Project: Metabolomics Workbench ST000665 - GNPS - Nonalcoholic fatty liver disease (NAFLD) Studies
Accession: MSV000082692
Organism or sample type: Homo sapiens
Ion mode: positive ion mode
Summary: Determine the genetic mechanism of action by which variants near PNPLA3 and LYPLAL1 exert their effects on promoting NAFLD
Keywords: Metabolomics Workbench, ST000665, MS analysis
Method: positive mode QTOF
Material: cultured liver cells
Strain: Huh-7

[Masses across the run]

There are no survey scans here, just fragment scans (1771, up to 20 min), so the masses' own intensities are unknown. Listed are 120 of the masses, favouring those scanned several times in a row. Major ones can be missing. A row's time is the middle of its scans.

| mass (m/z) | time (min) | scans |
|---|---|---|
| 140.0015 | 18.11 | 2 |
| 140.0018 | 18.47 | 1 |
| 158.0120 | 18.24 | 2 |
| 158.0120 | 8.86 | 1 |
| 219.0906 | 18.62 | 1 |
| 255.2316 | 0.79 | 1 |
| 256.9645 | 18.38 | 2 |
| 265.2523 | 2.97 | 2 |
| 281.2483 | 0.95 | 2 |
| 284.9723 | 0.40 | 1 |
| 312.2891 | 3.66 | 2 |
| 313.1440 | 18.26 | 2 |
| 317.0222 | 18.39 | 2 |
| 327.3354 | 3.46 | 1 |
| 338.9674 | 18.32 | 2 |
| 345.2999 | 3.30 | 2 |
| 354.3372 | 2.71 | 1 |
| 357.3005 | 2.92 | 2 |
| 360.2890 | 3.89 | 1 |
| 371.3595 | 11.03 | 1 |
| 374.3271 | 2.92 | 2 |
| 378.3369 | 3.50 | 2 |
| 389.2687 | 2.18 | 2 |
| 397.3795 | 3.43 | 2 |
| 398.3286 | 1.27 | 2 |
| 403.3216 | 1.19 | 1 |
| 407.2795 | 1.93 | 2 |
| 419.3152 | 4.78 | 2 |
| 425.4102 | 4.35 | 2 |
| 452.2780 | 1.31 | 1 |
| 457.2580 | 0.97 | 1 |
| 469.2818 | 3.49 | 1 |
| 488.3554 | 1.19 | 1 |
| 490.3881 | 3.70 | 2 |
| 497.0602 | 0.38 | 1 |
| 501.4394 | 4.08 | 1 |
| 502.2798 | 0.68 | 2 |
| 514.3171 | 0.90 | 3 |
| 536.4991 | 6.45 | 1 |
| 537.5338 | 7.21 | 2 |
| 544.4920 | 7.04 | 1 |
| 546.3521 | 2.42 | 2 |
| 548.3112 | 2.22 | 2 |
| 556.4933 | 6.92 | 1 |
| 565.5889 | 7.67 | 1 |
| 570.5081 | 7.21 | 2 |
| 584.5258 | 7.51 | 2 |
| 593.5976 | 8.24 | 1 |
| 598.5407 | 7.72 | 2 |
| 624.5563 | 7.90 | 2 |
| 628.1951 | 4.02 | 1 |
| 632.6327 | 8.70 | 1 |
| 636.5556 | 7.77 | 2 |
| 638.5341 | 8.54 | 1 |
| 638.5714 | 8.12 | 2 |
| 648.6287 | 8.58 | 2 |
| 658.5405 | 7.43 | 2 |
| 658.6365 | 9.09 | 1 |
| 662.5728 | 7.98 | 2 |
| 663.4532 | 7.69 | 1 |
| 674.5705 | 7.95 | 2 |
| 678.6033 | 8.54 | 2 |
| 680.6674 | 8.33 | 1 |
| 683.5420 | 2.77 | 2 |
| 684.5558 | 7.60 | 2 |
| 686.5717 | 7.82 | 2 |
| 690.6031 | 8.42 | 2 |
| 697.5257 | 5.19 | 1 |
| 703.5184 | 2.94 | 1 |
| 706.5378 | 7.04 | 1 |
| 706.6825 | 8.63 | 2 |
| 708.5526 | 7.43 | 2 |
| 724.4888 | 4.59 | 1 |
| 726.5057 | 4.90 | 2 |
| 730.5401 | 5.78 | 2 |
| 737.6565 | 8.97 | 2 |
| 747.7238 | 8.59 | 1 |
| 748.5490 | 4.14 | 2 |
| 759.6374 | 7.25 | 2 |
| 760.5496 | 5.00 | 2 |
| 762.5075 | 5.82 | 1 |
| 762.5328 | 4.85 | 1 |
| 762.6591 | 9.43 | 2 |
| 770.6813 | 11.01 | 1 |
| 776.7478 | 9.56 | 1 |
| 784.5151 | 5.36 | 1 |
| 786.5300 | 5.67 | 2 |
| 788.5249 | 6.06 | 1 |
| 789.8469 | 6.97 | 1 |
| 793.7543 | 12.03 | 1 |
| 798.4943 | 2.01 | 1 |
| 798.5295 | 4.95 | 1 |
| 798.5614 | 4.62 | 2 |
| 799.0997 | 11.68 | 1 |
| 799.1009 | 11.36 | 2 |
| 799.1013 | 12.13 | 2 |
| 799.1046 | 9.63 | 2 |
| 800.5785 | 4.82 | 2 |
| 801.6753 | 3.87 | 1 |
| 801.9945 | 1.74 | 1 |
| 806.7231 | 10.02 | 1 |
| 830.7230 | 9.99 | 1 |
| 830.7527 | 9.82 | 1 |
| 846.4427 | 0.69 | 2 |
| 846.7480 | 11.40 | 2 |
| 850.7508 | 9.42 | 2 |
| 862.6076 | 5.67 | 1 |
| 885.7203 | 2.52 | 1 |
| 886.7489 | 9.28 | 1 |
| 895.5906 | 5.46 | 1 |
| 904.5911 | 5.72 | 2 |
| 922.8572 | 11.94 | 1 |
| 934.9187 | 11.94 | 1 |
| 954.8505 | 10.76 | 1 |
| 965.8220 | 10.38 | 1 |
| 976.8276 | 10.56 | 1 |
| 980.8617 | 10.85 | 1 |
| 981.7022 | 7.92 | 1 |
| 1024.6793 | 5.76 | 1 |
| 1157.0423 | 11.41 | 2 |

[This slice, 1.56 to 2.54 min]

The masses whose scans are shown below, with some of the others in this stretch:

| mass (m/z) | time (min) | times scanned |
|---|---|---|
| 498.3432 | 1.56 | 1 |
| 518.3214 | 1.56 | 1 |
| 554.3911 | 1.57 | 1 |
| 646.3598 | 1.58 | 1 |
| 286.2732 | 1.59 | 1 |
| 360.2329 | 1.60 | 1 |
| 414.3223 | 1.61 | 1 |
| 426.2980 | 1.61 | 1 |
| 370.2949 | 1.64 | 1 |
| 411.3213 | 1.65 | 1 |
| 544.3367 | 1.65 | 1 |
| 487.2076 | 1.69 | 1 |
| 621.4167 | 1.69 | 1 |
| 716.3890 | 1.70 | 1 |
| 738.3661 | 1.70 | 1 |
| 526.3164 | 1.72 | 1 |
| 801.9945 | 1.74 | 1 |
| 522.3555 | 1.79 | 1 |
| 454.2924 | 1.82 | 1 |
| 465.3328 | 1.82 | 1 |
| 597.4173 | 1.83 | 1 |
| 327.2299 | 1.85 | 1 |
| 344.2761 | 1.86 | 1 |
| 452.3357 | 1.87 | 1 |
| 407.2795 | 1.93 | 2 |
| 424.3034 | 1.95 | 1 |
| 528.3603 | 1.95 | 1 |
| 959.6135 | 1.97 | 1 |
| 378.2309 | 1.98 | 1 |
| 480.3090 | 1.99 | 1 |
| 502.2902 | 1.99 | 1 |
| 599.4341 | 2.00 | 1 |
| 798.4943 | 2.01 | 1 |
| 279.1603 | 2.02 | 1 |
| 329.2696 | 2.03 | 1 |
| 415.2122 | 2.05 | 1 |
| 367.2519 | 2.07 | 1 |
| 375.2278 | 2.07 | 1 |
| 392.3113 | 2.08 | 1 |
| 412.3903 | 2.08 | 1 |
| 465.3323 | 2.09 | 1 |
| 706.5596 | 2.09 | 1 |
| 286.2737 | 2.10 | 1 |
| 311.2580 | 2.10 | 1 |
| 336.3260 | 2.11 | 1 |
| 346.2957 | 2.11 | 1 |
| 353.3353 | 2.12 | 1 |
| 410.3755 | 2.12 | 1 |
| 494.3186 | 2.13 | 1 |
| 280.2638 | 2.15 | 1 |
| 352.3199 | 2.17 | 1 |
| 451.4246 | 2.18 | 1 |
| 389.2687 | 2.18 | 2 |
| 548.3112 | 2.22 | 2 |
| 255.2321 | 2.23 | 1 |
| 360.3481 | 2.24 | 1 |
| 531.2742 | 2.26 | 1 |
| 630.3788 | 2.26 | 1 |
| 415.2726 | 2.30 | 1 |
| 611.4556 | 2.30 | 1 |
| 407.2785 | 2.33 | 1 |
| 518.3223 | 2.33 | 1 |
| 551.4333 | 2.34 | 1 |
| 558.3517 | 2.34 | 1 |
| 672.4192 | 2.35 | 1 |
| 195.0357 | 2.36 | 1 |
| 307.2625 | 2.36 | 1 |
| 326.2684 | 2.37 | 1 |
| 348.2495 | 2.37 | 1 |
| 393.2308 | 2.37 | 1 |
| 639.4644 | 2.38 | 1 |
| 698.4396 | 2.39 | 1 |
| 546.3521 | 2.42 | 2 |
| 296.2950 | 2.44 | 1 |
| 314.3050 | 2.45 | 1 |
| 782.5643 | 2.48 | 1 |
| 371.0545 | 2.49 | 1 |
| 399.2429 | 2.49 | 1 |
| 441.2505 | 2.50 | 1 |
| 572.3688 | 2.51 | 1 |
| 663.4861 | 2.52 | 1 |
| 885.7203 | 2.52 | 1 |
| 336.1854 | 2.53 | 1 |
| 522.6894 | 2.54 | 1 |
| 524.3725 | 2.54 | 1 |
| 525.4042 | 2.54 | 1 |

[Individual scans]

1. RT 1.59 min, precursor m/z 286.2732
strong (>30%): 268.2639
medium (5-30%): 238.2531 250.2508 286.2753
Likely formula C17H35NO2 ([M+H]+, ion C17H36NO2+). Confidence 0.97. Class: Organooxygen compounds.
Assigned peaks: 286.2753 precursor; 268.2639 C17H34NO+ (H2O lost); 238.2531 C16H32N+ (CH4O2 lost)

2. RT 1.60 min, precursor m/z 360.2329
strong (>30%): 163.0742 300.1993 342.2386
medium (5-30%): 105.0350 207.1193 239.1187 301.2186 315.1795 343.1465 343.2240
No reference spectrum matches. No confident formula.

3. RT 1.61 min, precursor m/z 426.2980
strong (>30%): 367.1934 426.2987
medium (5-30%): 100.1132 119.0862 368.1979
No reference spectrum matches. No confident formula. Fragments with one fitting formula: 119.0862 C9H11+, 100.1132 C6H14N+.

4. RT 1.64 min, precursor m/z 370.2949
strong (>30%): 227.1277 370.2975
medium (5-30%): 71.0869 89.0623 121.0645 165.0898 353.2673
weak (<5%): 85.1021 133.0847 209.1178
Ion formula probably C21H40NO4+. The call may need more than this one scan. Confidence 0.69.
Assigned peaks: 370.2975 precursor; 353.2673 C21H37O4+ (NH3 lost); 227.1277 C12H19O4+ (C9H21N lost); 121.0645 C8H9O+; 85.1021 C6H13+

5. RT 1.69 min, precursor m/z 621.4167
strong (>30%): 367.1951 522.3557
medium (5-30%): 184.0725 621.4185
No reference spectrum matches. Ranked ion formulas (unconfirmed): C32H61O11+ 0.09.

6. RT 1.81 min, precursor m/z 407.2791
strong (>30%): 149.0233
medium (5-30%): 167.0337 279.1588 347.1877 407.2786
Likely formula C24H38O5 ([M+H]+, ion C24H39O5+). Confidence 0.97. Class: Benzene and substituted derivatives.
Assigned peaks: 407.2786 precursor; 279.1588 C16H23O4+ (C8H16O lost); 167.0337 C8H7O4+; 149.0233 C8H5O3+
Candidates for C24H38O5 [M+H]+, with the chance of each: 0.05 CCCCC(CC)COC(=O)c1ccccc1C(=O)OCC(CC)CC(O)CC; 0.05 CCCCCCCCOC(=O)c1ccccc1C(=O)OCCCCCCCCO (in silico); 0.90 not listed

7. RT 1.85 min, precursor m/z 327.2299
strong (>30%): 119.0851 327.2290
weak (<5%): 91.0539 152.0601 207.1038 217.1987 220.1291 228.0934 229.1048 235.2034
Likely formula C20H32O2 ([M+Na]+, ion C20H32NaO2+). Confidence 0.83.
Assigned peaks: 327.2290 precursor; 235.2034 C14H28NaO+ (C6H4O lost); 119.0851 C9H11+; 91.0539 C7H7+

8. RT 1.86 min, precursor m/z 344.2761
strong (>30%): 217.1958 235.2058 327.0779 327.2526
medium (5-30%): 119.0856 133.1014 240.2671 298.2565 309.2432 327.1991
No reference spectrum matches. No confident formula. Fragments with one fitting formula: 133.1014 C10H13+, 119.0856 C9H11+.

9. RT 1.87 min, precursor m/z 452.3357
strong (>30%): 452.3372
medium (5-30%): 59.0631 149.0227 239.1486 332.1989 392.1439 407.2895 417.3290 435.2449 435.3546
Ion formula probably C26H46NO5+.

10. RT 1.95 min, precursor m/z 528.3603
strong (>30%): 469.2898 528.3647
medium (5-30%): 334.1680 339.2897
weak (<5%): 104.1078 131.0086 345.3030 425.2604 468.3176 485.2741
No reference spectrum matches. No confident formula. Mass differences fit C3H9N to 469.2898. Fragments with one fitting formula: 104.1078 C5H14NO+.

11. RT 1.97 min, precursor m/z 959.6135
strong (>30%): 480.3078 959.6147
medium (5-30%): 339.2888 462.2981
Ion formula probably C46H93N2O14P2+. Confidence 0.85. Class: Glycerophospholipids.
Assigned peaks: 959.6147 precursor; 480.3078 C23H47NO7P+; 339.2888 C21H39O3+

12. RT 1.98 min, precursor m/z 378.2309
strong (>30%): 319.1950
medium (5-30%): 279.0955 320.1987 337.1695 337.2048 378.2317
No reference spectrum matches. Ranked ion formulas (unconfirmed): C18H36NO5S+ 0.20.

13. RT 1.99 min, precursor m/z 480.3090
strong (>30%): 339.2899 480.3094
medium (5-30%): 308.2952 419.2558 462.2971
lysophosphatidylethanolamine; LPE 18:1; C23H46NO7P; [M+H]+.
Assigned peaks: 480.3094 precursor; 462.2971 C23H45NO6P+ (H2O lost); 419.2558 C21H40O6P+ (C2H7NO lost); 339.2899 C21H39O3+ (C2H8NO4P lost); 308.2952 C20H38NO+ (C3H9O6P lost)

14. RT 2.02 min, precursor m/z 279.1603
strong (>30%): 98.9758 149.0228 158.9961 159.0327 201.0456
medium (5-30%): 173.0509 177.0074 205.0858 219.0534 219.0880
Reads as calcium adduct ion (CaC10H27N2O4+). Confidence 0.73.

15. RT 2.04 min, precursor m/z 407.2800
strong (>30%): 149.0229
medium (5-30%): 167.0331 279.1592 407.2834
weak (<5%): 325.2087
Likely formula C24H38O5 ([M+H]+, ion C24H39O5+). Confidence 0.99. Class: Benzene and substituted derivatives.
Assigned peaks: 407.2834 precursor; 279.1592 C16H23O4+ (C8H16O lost); 167.0331 C8H7O4+; 149.0229 C8H5O3+

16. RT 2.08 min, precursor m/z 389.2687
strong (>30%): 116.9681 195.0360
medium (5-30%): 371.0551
The ion is C24H37O4+. This ion alone may not settle the call. Some main peaks are unassigned, so the spectrum may be mixed.

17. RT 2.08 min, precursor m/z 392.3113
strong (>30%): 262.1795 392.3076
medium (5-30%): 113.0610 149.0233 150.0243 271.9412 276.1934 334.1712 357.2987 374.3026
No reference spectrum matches. Ranked ion formulas (unconfirmed): C19H42N3O5+ 0.52. Top candidate: [M+H]+ of C19H41N3O5. Under C19H42N3O5+: peaks explained: 374.3026 C19H40N3O4+, 149.0233 C8H5O3+. Mass differences fit H2O to 374.3026.

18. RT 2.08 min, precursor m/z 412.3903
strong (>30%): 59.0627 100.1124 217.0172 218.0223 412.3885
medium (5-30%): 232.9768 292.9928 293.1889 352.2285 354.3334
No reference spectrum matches. No confident formula. Fragments with one fitting formula: 100.1124 C6H14N+.

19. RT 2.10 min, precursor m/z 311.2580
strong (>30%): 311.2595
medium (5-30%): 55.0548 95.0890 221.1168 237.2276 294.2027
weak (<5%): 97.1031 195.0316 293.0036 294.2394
Ion formula probably C19H35O3+.

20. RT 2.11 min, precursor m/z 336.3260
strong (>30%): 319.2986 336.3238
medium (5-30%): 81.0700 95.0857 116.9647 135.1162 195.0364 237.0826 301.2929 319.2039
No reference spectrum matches. No confident formula. Mass differences fit NH3 to 319.2986. Fragments with one fitting formula: 95.0857 C7H11+, 81.0700 C6H9+.

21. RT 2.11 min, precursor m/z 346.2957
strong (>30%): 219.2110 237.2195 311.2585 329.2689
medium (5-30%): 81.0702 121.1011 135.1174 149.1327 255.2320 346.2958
Likely formula C19H36O4 ([M+NH4]+, ion C19H40NO4+). Confidence 0.98. Class: Glycerolipids.
Assigned peaks: 346.2958 precursor; 329.2689 C19H37O4+ (NH3 lost); 311.2585 C19H35O3+ (H2O + NH3 lost); 255.2320 C16H31O2+ (C3H9NO2 lost); 219.2110 C16H27+; 149.1327 C11H17+; 135.1174 C10H15+; 121.1011 C9H13+; 81.0702 C6H9+

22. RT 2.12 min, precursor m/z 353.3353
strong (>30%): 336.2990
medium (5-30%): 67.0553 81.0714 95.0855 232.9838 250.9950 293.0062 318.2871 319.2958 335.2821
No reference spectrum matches. No confident formula. Fragments with one fitting formula: 95.0855 C7H11+, 67.0553 C5H7+.

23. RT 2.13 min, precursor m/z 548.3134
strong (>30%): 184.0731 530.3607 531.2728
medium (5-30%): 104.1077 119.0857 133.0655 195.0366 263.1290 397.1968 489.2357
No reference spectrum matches. No confident formula. Fragments with one fitting formula: 119.0857 C9H11+, 104.1077 C5H14NO+.

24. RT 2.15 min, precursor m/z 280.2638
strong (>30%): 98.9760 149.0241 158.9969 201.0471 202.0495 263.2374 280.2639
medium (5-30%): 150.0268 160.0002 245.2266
Ion formula probably C18H34NO+.

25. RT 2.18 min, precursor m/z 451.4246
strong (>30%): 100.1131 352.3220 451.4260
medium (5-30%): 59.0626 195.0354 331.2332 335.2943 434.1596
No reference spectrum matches. Ranked ion formulas (unconfirmed): C28H55N2O2+ 0.37. Fragments with one fitting formula: 100.1131 C6H14N+.

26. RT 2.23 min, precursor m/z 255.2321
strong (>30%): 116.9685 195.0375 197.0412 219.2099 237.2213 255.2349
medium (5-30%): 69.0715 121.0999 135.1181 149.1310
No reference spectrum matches. No confident formula. Mass differences fit H2O to 237.2213.

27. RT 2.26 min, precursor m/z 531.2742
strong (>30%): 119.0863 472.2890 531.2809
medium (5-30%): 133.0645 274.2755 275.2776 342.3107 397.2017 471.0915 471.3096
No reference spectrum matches. No confident formula. Fragments with one fitting formula: 119.0863 C9H11+.

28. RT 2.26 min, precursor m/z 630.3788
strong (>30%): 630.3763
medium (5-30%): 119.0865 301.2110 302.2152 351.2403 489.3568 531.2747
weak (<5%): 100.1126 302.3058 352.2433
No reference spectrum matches. No confident formula. Fragments with one fitting formula: 119.0865 C9H11+, 100.1126 C6H14N+.

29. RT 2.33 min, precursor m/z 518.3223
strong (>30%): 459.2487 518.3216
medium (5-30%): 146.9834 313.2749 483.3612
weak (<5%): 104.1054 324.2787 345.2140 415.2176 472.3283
Likely the lipid LPC 16:0 (C24H50NO7P, [M+Na]+). Confidence 0.88.
Assigned peaks: 518.3216 precursor; 459.2487 C21H41NaO7P+ (C3H9N lost); 313.2749 C19H37O3+; 146.9834 C4H4O4P+

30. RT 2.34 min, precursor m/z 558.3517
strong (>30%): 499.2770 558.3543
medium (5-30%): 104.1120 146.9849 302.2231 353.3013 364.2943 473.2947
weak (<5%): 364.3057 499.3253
Likely the lipid LPC 19:1 (C27H54NO7P, [M+Na]+). Confidence 0.79.
Assigned peaks: 558.3543 precursor; 499.2770 C24H45NaO7P+ (C3H9N lost); 353.3013 C20H42NaO3+; 146.9849 C4H4O4P+

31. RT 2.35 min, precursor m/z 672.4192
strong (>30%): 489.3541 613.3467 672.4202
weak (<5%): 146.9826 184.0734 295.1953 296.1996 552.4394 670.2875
Ion formula probably C33H64NNaO9P+. Confidence 0.65.
Assigned peaks: 672.4202 precursor; 613.3467 C30H55NaO9P+ (C3H9N lost); 552.4394 C29H63NO6P+ (C4HNaO3 lost); 489.3541 C28H50NaO5+ (C5H14NO4P lost); 146.9826 C2H5NaO4P+

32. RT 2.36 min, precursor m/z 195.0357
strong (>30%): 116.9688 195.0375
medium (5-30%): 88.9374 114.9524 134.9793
Likely inorganic or metal-containing ion. Confidence 0.80.

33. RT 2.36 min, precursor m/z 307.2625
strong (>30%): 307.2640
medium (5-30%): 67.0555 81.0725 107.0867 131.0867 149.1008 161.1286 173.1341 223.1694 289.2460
The ion is C20H35O2+.

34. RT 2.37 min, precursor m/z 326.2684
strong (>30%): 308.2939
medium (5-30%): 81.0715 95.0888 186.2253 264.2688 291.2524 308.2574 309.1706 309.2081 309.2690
Ion formula probably C19H36NO3+.

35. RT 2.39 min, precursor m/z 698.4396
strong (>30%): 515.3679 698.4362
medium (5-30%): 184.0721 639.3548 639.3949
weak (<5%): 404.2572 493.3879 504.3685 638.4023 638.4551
Likely formula C35H66NO9P ([M+Na]+, ion C35H66NNaO9P+). Confidence 0.77.
Assigned peaks: 698.4362 precursor; 404.2572 C20H39NO5P+

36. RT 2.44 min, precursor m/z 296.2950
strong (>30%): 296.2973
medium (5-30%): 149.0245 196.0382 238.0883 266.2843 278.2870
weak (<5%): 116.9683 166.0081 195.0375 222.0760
The ion is C19H38NO+. This ion alone may not settle the call.

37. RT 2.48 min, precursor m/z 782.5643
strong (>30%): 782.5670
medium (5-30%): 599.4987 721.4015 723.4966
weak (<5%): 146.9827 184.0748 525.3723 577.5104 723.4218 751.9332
Likely formula C42H82NO8P ([M+Na]+, ion C42H82NNaO8P+). Confidence 0.81. Class: Glycerophospholipids.
Assigned peaks: 782.5670 precursor; 723.4966 C39H73NaO8P+ (C3H9N lost); 525.3723 C30H54O5P+; 146.9827 C2H5NaO4P+

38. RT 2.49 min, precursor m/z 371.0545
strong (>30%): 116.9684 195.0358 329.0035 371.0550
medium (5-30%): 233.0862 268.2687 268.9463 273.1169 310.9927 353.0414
Likely metal adduct ion. Confidence 0.78.

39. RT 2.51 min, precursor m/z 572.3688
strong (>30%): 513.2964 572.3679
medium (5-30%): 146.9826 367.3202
Likely formula C28H56NO7P ([M+Na]+, ion C28H56NNaO7P+). Confidence 0.94. Class: Glycerophospholipids.
Assigned peaks: 572.3679 precursor; 513.2964 C25H47NaO7P+ (C3H9N lost); 146.9826 C2H5NaO4P+

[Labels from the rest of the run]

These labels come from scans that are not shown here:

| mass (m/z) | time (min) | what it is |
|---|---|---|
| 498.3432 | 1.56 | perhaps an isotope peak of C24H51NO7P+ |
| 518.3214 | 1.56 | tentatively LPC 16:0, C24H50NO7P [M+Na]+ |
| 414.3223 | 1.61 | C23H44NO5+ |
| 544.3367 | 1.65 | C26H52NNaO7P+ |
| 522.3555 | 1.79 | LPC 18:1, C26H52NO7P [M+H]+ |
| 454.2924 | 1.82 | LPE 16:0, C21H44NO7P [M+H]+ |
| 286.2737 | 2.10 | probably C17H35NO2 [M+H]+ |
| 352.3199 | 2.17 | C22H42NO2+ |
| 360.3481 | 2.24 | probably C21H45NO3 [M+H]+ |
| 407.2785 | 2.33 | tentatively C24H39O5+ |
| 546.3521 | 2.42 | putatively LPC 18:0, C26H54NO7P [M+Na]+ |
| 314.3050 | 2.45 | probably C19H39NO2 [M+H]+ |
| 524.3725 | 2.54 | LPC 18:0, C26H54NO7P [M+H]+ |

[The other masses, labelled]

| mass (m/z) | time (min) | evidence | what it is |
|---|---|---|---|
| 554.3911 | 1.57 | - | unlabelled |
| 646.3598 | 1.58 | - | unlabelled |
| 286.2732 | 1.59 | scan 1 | probably C17H35NO2 [M+H]+ |
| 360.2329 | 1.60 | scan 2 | unlabelled |
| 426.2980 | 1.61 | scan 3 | unlabelled |
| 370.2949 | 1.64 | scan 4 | tentatively C21H40NO4+ |
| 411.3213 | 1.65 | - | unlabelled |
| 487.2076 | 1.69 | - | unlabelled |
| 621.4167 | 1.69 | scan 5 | unlabelled |
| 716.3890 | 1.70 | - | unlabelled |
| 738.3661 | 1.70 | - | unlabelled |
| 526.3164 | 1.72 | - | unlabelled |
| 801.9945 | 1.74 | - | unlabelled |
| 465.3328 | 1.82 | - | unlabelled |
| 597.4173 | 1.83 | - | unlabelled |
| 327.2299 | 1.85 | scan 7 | probably C20H32O2 [M+Na]+ |
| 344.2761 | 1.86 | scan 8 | unlabelled |
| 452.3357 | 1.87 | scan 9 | tentatively C26H46NO5+ |
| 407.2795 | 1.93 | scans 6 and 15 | probably C24H38O5 [M+H]+ |
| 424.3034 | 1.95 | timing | probably [M+NH4]+ of the molecule that gives 407.2795 (C24H38O5) |
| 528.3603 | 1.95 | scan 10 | unlabelled |
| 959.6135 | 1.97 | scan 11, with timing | probably [2M+H]+ of the molecule that gives 480.3090 (LPE 18:1) |
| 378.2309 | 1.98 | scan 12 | unlabelled |
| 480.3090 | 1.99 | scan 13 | LPE 18:1, C23H46NO7P [M+H]+ |
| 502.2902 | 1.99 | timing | probably [M+Na]+ of the molecule that gives 480.3090 (LPE 18:1) |
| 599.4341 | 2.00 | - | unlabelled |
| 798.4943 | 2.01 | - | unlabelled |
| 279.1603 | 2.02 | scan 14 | probably a calcium adduct ion |
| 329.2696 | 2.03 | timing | probably [M+H]+ of the molecule that gives 346.2957 (C19H36O4) |
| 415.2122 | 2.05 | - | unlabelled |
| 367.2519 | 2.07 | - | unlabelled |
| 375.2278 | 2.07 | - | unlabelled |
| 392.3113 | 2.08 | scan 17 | unlabelled |
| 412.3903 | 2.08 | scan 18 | unlabelled |
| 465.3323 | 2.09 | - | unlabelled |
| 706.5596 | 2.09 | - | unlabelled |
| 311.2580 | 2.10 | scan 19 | tentatively C19H35O3+ |
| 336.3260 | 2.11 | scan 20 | unlabelled |
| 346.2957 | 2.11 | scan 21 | probably C19H36O4 [M+NH4]+ |
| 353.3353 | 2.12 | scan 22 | unlabelled |
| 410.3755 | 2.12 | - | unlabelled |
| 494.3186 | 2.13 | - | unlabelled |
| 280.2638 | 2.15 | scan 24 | tentatively C18H34NO+ |
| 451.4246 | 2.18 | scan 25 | unlabelled |
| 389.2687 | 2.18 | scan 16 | probably C24H37O4+ (the spectrum may be mixed) |
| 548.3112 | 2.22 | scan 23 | unlabelled |
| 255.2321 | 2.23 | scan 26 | unlabelled |
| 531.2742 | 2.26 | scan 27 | unlabelled |
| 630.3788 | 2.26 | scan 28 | unlabelled |
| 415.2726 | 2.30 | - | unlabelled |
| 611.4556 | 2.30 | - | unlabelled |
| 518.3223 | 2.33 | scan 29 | likely LPC 16:0, C24H50NO7P [M+Na]+ |
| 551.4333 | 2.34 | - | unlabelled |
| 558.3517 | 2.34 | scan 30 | likely LPC 19:1, C27H54NO7P [M+Na]+ |
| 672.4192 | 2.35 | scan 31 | tentatively C33H64NNaO9P+ |
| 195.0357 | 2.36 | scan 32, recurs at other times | probably an inorganic or metal-containing ion (perhaps background, or a peak's tail) |
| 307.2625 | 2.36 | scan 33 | probably C20H35O2+ |
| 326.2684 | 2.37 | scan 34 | tentatively C19H36NO3+ |
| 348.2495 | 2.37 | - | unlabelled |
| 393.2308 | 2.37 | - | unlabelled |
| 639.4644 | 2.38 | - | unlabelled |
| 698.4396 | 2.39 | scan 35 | probably C35H66NO9P [M+Na]+ |
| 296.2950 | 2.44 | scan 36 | probably C19H38NO+ |
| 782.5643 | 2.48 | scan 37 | probably C42H82NO8P [M+Na]+ |
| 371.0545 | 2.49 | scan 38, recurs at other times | probably a metal adduct ion (perhaps background, or a peak's tail) |
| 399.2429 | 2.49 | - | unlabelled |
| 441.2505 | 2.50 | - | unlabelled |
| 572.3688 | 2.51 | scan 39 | probably C28H56NO7P [M+Na]+ |
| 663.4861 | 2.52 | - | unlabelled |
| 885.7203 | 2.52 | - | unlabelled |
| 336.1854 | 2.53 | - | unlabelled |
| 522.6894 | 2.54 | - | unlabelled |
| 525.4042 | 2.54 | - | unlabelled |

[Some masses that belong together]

- At 1.93 min, 2 masses probably come from one molecule, C24H38O5: 407.2795 [M+H]+ and 424.3034 [M+NH4]+.
- At 1.99 min, 3 masses probably come from one molecule, LPE 18:1 (C23H46NO7P): 480.3090 [M+H]+, 502.2902 [M+Na]+ and 959.6135 [2M+H]+.
- At 2.11 min, 2 masses probably come from one molecule, C19H36O4: 346.2957 [M+NH4]+ and 329.2696 [M+H]+.